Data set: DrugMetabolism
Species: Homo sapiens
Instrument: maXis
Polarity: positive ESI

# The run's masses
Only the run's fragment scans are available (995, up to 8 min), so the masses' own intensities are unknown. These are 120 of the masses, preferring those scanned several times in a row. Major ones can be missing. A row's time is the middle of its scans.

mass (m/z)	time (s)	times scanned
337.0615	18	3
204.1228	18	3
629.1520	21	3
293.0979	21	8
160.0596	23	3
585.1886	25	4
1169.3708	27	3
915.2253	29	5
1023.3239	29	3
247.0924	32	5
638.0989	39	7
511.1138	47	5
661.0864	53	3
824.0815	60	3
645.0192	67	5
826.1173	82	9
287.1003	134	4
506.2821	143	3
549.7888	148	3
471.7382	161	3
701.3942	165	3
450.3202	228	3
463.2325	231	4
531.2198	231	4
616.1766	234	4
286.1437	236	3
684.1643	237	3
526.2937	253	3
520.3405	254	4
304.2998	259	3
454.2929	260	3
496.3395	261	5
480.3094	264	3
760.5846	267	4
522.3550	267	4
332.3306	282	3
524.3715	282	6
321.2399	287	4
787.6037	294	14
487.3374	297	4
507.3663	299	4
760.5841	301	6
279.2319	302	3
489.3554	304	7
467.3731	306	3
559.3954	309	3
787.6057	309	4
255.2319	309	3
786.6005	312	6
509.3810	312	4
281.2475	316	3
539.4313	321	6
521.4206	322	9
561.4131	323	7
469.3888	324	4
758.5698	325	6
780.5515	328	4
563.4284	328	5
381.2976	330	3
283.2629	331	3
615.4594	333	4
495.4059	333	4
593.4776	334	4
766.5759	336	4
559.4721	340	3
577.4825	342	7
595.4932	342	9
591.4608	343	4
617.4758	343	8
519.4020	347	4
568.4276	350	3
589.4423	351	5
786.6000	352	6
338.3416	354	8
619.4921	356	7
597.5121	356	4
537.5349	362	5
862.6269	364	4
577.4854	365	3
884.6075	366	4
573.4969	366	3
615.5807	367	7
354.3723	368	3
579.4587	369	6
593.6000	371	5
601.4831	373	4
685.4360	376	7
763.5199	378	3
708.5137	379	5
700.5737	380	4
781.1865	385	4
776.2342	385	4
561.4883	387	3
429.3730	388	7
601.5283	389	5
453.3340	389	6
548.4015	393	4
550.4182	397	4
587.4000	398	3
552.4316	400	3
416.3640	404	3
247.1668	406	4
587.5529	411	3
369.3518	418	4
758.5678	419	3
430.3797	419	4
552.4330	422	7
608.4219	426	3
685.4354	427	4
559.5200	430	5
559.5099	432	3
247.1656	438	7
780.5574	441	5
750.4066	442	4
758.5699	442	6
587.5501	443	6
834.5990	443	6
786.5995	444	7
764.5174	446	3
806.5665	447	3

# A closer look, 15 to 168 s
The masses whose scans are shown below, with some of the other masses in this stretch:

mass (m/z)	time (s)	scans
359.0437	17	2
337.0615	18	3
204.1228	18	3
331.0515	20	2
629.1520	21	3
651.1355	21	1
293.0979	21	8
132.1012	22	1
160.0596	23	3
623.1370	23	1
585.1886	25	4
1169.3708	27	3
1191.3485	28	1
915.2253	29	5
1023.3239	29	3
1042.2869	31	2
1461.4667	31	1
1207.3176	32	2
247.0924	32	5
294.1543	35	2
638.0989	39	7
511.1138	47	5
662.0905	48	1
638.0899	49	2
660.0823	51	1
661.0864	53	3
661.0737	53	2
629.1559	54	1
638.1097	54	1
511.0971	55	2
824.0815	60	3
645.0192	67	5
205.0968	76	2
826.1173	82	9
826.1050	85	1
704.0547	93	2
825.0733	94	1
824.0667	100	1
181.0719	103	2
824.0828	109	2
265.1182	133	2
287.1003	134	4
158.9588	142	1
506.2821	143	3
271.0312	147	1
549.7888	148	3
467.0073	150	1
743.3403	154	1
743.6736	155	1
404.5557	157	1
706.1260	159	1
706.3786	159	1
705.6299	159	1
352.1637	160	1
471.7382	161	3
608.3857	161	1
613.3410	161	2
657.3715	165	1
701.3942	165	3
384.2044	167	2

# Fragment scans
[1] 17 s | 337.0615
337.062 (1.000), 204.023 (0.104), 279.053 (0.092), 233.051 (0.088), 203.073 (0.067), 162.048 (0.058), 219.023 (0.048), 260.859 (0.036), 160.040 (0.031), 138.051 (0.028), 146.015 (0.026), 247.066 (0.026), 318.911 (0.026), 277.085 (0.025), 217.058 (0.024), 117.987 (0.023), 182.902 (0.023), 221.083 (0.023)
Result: Composition C10H9N8O6+; not identified further. This scan alone may not settle the call.

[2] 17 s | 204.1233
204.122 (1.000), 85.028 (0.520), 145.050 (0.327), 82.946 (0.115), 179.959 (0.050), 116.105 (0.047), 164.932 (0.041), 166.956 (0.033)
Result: Composition C9H18NO4+; not identified further. (p = 1.00).
Peak assignments: 85.028 C4H5O2+ (loss of C5H13NO2); 116.105 C6H14NO+ (loss of C3H4O3); 145.050 C6H9O4+ (loss of C3H9N); 204.122 C9H18NO4+ (precursor)

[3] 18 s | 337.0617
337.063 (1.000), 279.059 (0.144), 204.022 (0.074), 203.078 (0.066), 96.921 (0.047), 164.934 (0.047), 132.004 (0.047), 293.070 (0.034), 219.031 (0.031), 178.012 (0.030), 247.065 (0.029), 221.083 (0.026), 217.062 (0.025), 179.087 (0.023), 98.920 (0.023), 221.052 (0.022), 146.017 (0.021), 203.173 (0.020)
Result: Tentative composition C10H9N8O6+. This scan alone may not settle the call. (p = 0.89).
Peak assignments: 279.059 C8H7N8O4+ (loss of C2H2O2); 293.070 C9H9N8O4+ (loss of CO2); 337.063 C10H9N8O6+ (precursor)

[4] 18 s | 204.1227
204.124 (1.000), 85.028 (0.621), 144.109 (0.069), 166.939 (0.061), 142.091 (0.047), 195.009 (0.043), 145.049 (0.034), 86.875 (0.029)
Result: Composition C9H18NO4+; not identified further. This scan alone may not settle the call. (p = 0.98).
Peak assignments: 85.028 C4H5O2+ (loss of C5H13NO2); 145.049 C6H9O4+ (loss of C3H9N); 204.124 C9H18NO4+ (precursor)

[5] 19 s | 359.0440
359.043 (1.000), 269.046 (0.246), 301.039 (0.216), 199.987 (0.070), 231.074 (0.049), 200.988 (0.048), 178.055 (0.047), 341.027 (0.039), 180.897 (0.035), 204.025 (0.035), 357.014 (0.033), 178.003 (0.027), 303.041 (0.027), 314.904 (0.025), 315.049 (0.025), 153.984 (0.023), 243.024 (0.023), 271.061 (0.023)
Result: Tentative composition C10H8N8NaO6+. This ion alone may not settle the call.

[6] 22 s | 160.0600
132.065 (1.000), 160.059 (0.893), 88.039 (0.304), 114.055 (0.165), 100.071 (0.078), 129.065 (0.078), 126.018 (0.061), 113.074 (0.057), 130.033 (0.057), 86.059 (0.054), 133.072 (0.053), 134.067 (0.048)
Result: Composition C6H10NO4+; not identified further. This scan alone may not settle the call. (p = 0.94).
Peak assignments: 86.059 C4H8NO+ (loss of C2H2O3); 88.039 C3H6NO2+ (loss of C3H4O2); 114.055 C5H8NO2+ (loss of CH2O2); 126.018 C5H4NO3+; 132.065 C5H10NO3+ (loss of CO); 160.059 C6H10NO4+ (precursor)
Possible structures (probability): 2-(2-oxomorpholin-4-yl)acetic acid, O=C(O)CN1CCOC(=O)C1 as [M+H]+ 9%; N-(2-hydroxyethyl)iminodiacetic acid, O=C(O)CN(CCO)CC(=O)O as [M+H-H2O]+ 6%; none of these 85%

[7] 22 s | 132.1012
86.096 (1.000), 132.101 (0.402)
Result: C6H14NO2+; most likely C6H13NO2 as [M+H]+. No structure assigned. (p = 0.99).
Peak assignments: 86.096 C5H12N+ (loss of CH2O2); 132.101 C6H14NO2+ (precursor)
Possible structures for C6H13NO2 [M+H]+ (probability): Leucine, CC(C)CC(N)C(=O)O 50%; Isoleucine, CCC(C)C(N)C(=O)O 6%; none of these 44%

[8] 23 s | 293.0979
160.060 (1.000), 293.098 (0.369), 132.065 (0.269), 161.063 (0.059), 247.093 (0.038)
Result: C10H16N2O8, seen as [M+H]+. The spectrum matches EDTA, O=C(O)CN(CCN(CC(=O)O)CC(=O)O)CC(=O)O (MSI level 2).
Peak assignments: 132.065 C5H10NO3+ (loss of C5H7NO5); 160.060 C6H10NO4+ (piece *CCN(CC(=O)O)CC(=O)O); 247.093 C9H15N2O6+ (loss of CH2O2); 293.098 C10H17N2O8+ (precursor)

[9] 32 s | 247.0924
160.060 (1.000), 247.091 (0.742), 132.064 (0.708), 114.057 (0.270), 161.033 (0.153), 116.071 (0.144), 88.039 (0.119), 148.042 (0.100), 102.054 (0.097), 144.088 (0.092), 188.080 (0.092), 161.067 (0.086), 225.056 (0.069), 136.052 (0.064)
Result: Composition C9H15N2O6+; not identified further. (p = 1.00).
Peak assignments: 88.039 C3H6NO2+ (loss of C6H9NO4); 102.054 C4H8NO2+ (loss of C5H7NO4); 116.071 C5H10NO2+ (loss of C4H5NO4); 132.064 C5H10NO3+ (loss of C4H5NO3); 160.060 C6H10NO4+ (loss of C3H5NO2); 161.033 C8H5N2O2+; 247.091 C9H15N2O6+ (precursor)
Possible structures (probability): O=C(O)CN(CO)CCN(CC(=O)O)CC(=O)O as [M+H-H2O]+ 17%; C=[N+](CCN(CC(=O)O)CC(=O)O)CC(=O)O as [M]+ 6%; none of these 77%

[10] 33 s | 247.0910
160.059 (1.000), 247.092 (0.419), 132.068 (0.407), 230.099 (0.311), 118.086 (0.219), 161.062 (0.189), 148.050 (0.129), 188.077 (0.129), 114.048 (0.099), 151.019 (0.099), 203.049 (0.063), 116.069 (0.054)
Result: Tentative composition C9H15N2O6+. (p = 0.72).
Peak assignments: 116.069 C5H10NO2+ (loss of C4H5NO4); 118.086 C5H12NO2+ (loss of C4H3NO4); 160.059 C6H10NO4+ (loss of C3H5NO2); 247.092 C9H15N2O6+ (precursor)

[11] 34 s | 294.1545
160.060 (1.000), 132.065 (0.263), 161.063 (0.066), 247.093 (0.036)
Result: C12H24NO7+; most likely C12H23NO7 as [M+H]+. No structure assigned. (p = 0.77).
Peak assignments: 132.065 C5H10NO3+ (loss of C7H14O4); 160.060 C6H10NO4+ (loss of C6H14O3)

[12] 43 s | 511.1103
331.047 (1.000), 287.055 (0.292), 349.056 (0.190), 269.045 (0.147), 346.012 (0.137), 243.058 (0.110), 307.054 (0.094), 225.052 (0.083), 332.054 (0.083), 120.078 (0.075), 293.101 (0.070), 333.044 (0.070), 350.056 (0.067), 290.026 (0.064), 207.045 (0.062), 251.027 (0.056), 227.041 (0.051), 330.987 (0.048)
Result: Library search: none. No confident formula. Precursor loses C6H10O5 to 349.056, C6H12O6 to 331.047.

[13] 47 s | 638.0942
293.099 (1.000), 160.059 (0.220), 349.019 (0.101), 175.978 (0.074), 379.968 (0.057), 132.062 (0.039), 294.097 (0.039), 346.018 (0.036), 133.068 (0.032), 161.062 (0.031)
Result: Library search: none. Ranked ion formulas (unconfirmed): C30H24NO13S+, score 0.09.

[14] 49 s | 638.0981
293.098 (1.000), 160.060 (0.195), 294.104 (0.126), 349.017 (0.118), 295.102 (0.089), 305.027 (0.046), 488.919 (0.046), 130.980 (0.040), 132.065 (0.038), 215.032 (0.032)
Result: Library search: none. Ranked ion formulas (unconfirmed): C26H24NO18+, score 0.47; C30H24NO13S+, score 0.10.

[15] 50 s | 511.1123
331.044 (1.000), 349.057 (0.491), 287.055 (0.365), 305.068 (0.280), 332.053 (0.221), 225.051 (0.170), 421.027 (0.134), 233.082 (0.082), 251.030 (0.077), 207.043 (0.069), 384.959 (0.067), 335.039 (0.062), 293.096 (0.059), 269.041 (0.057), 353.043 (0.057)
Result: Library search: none. No confident formula. Precursor loses C6H10O5 to 349.057, C6H12O6 to 331.044.

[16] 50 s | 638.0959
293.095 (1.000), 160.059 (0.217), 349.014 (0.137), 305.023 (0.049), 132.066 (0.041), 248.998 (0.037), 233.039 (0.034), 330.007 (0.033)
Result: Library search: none. Ranked ion formulas (unconfirmed): C26H24NO18+, score 0.21.

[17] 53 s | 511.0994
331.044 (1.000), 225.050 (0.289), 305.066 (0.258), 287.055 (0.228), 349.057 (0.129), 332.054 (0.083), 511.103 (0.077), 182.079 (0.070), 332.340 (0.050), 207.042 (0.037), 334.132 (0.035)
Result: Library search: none. Ranked ion formulas (unconfirmed): C22H24O12P+, score 0.10; C27H20NaO9+, score 0.09.

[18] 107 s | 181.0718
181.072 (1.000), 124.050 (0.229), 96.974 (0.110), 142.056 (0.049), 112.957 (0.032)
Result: Tentatively Theophylline, Cn1c(=O)c2[nH]cnc2n(C)c1=O or a related isomer (C7H8N4O2, [M+H]+). (p = 0.52).
Peak assignments: 124.050 C5H6N3O+ (loss of C2H3NO); 181.072 C7H9N4O2+ (precursor)
Possible structures for C7H8N4O2 [M+H]+ (probability): Theophylline, Cn1c(=O)c2[nH]cnc2n(C)c1=O 48%; Paraxanthine, Cn1c(O)nc2ncn(C)c2c1=O 12%; 1,9-dimethyl-7H-purine-6,8-dione, Cn1cnc2c([nH]c(=O)n2C)c1=O 10%; none of these 30%

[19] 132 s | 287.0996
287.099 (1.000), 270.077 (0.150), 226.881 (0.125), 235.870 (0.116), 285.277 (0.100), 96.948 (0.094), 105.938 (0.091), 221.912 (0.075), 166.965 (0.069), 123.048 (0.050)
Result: Composition C13H16N2NaO4+; not identified further. This scan alone may not settle the call.

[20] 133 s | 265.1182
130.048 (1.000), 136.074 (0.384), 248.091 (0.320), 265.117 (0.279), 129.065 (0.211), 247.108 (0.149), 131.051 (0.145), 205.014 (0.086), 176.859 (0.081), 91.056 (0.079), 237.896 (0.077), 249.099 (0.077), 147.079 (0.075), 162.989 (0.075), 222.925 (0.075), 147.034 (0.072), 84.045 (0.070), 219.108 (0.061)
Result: Formula C13H16N2O4, ion [M+H]+. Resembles Phenylacetylglutamine (NC(=O)CCC(NC(=O)Cc1ccccc1)C(=O)O) but not peak for peak; possibly an isomer.
Peak assignments: 84.045 C4H6NO+ (loss of C9H11NO3); 129.065 C5H9N2O2+ (loss of C8H8O2); 130.048 C5H8NO3+ (loss of C8H9NO); 136.074 C8H10NO+ (loss of C5H7NO3); 147.079 C10H11O+ (loss of C3H6N2O3); 247.108 C13H15N2O3+ (loss of H2O); 248.091 C13H14NO4+ (loss of NH3); 265.117 C13H17N2O4+ (precursor)

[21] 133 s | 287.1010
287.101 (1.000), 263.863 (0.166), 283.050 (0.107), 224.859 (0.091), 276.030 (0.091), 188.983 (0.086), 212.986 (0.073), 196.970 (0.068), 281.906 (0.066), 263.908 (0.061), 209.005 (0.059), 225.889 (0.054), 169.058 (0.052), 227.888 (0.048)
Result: Appears at about the same time as scan 20, and together they fit one molecule, C13H16N2O4, as [M+H]+ there and [M+Na]+ here. So this ion is probably C13H16N2NaO4+.

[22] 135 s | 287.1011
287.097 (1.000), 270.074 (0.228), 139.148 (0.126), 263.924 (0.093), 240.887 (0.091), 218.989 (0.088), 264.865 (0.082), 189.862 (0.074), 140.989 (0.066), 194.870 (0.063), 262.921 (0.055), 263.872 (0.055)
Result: Appears at about the same time as scan 20, and the two masses fit one molecule, C13H16N2O4, as [M+H]+ there and [M+Na]+ here. So this ion is probably C13H16N2NaO4+.

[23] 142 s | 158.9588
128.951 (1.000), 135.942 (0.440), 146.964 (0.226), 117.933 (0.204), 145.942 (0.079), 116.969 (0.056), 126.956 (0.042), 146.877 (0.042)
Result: Reads as inorganic or metal-containing ion. (p = 0.80)

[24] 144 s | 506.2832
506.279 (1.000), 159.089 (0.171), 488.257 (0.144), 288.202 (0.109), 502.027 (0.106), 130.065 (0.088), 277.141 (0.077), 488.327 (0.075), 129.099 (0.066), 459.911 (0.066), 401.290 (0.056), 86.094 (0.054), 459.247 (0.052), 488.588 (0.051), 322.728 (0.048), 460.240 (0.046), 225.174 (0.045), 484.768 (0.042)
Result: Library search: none. No confident formula. Precursor loses C2H6O to 460.240. Low-mass fragments fit 130.065 C9H8N+. Commonly read as 130.065 (indole methylene), though other structures fit.

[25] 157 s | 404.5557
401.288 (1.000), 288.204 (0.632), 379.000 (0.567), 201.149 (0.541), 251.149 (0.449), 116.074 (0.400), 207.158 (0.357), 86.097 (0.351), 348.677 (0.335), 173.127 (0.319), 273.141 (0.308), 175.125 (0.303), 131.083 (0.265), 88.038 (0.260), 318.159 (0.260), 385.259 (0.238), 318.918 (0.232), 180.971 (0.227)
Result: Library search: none. No confident formula. Low-mass fragments fit 88.038 C3H6NO2+, 86.097 C5H12N+. Commonly read as 86.097 (leucine or isoleucine immonium), though other structures fit.

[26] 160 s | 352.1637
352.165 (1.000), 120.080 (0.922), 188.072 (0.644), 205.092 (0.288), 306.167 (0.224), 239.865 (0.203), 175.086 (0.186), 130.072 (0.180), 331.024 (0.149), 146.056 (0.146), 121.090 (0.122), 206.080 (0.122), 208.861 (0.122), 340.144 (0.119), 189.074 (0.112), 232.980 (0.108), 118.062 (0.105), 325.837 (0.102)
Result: Likely H-phe-trp-oh, NC(Cc1ccccc1)C(=O)NC(Cc1c[nH]c2ccccc12)C(=O)O or a close isomer (C20H21N3O3, [M+H]+).

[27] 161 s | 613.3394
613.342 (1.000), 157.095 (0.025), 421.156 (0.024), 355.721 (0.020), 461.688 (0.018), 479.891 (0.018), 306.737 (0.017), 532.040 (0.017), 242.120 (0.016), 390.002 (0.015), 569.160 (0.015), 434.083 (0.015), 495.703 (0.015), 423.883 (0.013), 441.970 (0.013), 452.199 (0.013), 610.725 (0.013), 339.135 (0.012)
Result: Tentative composition C26H54NaO14+. This ion alone may not settle the call.

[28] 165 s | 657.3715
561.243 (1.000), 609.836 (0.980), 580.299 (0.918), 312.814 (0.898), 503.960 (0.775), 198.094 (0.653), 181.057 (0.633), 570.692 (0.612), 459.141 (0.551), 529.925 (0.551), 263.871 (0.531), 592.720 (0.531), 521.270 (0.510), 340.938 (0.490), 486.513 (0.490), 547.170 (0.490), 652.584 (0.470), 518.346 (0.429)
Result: Tentative composition C28H58NaO15+. This ion alone may not settle the call.

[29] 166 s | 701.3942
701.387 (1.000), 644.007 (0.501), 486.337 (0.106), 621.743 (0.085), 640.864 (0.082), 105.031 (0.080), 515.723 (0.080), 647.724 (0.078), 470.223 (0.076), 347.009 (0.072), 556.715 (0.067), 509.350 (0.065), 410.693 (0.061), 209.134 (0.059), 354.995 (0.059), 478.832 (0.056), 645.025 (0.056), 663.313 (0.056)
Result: Tentative composition C30H62NaO16+. This ion alone may not settle the call.

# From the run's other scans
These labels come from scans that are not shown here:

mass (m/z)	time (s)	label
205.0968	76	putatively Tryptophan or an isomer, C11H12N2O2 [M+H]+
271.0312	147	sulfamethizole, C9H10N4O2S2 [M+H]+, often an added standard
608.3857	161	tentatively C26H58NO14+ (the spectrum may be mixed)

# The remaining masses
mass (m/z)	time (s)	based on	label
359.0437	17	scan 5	tentatively C10H8N8NaO6+
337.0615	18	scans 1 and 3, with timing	probably C10H9N8O6+, though it may just be [M+2Na-H]+ of the molecule that gives 293.0979 (putatively EDTA), usually a lab contaminant
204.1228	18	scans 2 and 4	C9H18NO4+
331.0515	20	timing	probably [M+K]+ of the molecule that gives 293.0979 (putatively EDTA), usually a lab contaminant
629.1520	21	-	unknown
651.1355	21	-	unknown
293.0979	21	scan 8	putatively EDTA, C10H16N2O8 [M+H]+, usually a lab contaminant
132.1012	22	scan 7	probably C6H13NO2 [M+H]+
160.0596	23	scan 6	probably C6H10NO4+
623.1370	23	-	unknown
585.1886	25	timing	probably [2M+H]+ of the molecule that gives 293.0979 (putatively EDTA), usually a lab contaminant
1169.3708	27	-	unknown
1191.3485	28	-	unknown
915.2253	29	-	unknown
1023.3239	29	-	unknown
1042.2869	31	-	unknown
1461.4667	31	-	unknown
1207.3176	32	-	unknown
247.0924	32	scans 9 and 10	C9H15N2O6+
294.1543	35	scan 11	probably C12H23NO7 [M+H]+
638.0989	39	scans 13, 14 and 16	unknown
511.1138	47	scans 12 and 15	unknown
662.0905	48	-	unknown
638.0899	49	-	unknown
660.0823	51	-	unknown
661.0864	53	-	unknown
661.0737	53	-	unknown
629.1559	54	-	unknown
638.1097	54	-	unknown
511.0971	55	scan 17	unknown
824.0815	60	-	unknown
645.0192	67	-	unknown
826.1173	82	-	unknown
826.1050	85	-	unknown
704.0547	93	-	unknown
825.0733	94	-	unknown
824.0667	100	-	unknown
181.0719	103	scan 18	tentatively Theophylline or an isomer, C7H8N4O2 [M+H]+
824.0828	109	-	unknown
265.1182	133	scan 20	tentatively Phenylacetylglutamine or an isomer, C13H16N2O4 [M+H]+
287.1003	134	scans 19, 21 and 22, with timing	probably [M+Na]+ of the molecule that gives 265.1182 (tentatively Phenylacetylglutamine or an isomer)
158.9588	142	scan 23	probably an inorganic or metal-containing ion
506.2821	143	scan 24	unknown
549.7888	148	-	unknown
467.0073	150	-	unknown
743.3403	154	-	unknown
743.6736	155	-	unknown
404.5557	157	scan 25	unknown
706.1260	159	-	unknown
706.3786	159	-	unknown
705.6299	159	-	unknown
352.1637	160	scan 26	likely H-phe-trp-oh or an isomer, C20H21N3O3 [M+H]+
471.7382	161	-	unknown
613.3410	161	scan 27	tentatively C26H54NaO14+
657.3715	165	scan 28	tentatively C28H58NaO15+
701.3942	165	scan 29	tentatively C30H62NaO16+
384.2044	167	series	probably an ethoxylated polymer, one of a series 44.026 Da apart in neutral mass

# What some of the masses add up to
- At 21 s, 3 masses probably come from one molecule, putatively EDTA (C10H16N2O8), usually a lab contaminant: 293.0979 [M+H]+, 331.0515 [M+K]+ and 585.1886 [2M+H]+.
- At 133 s, 2 masses probably come from one molecule, tentatively Phenylacetylglutamine or an isomer (C13H16N2O4): 265.1182 [M+H]+ and 287.1003 [M+Na]+.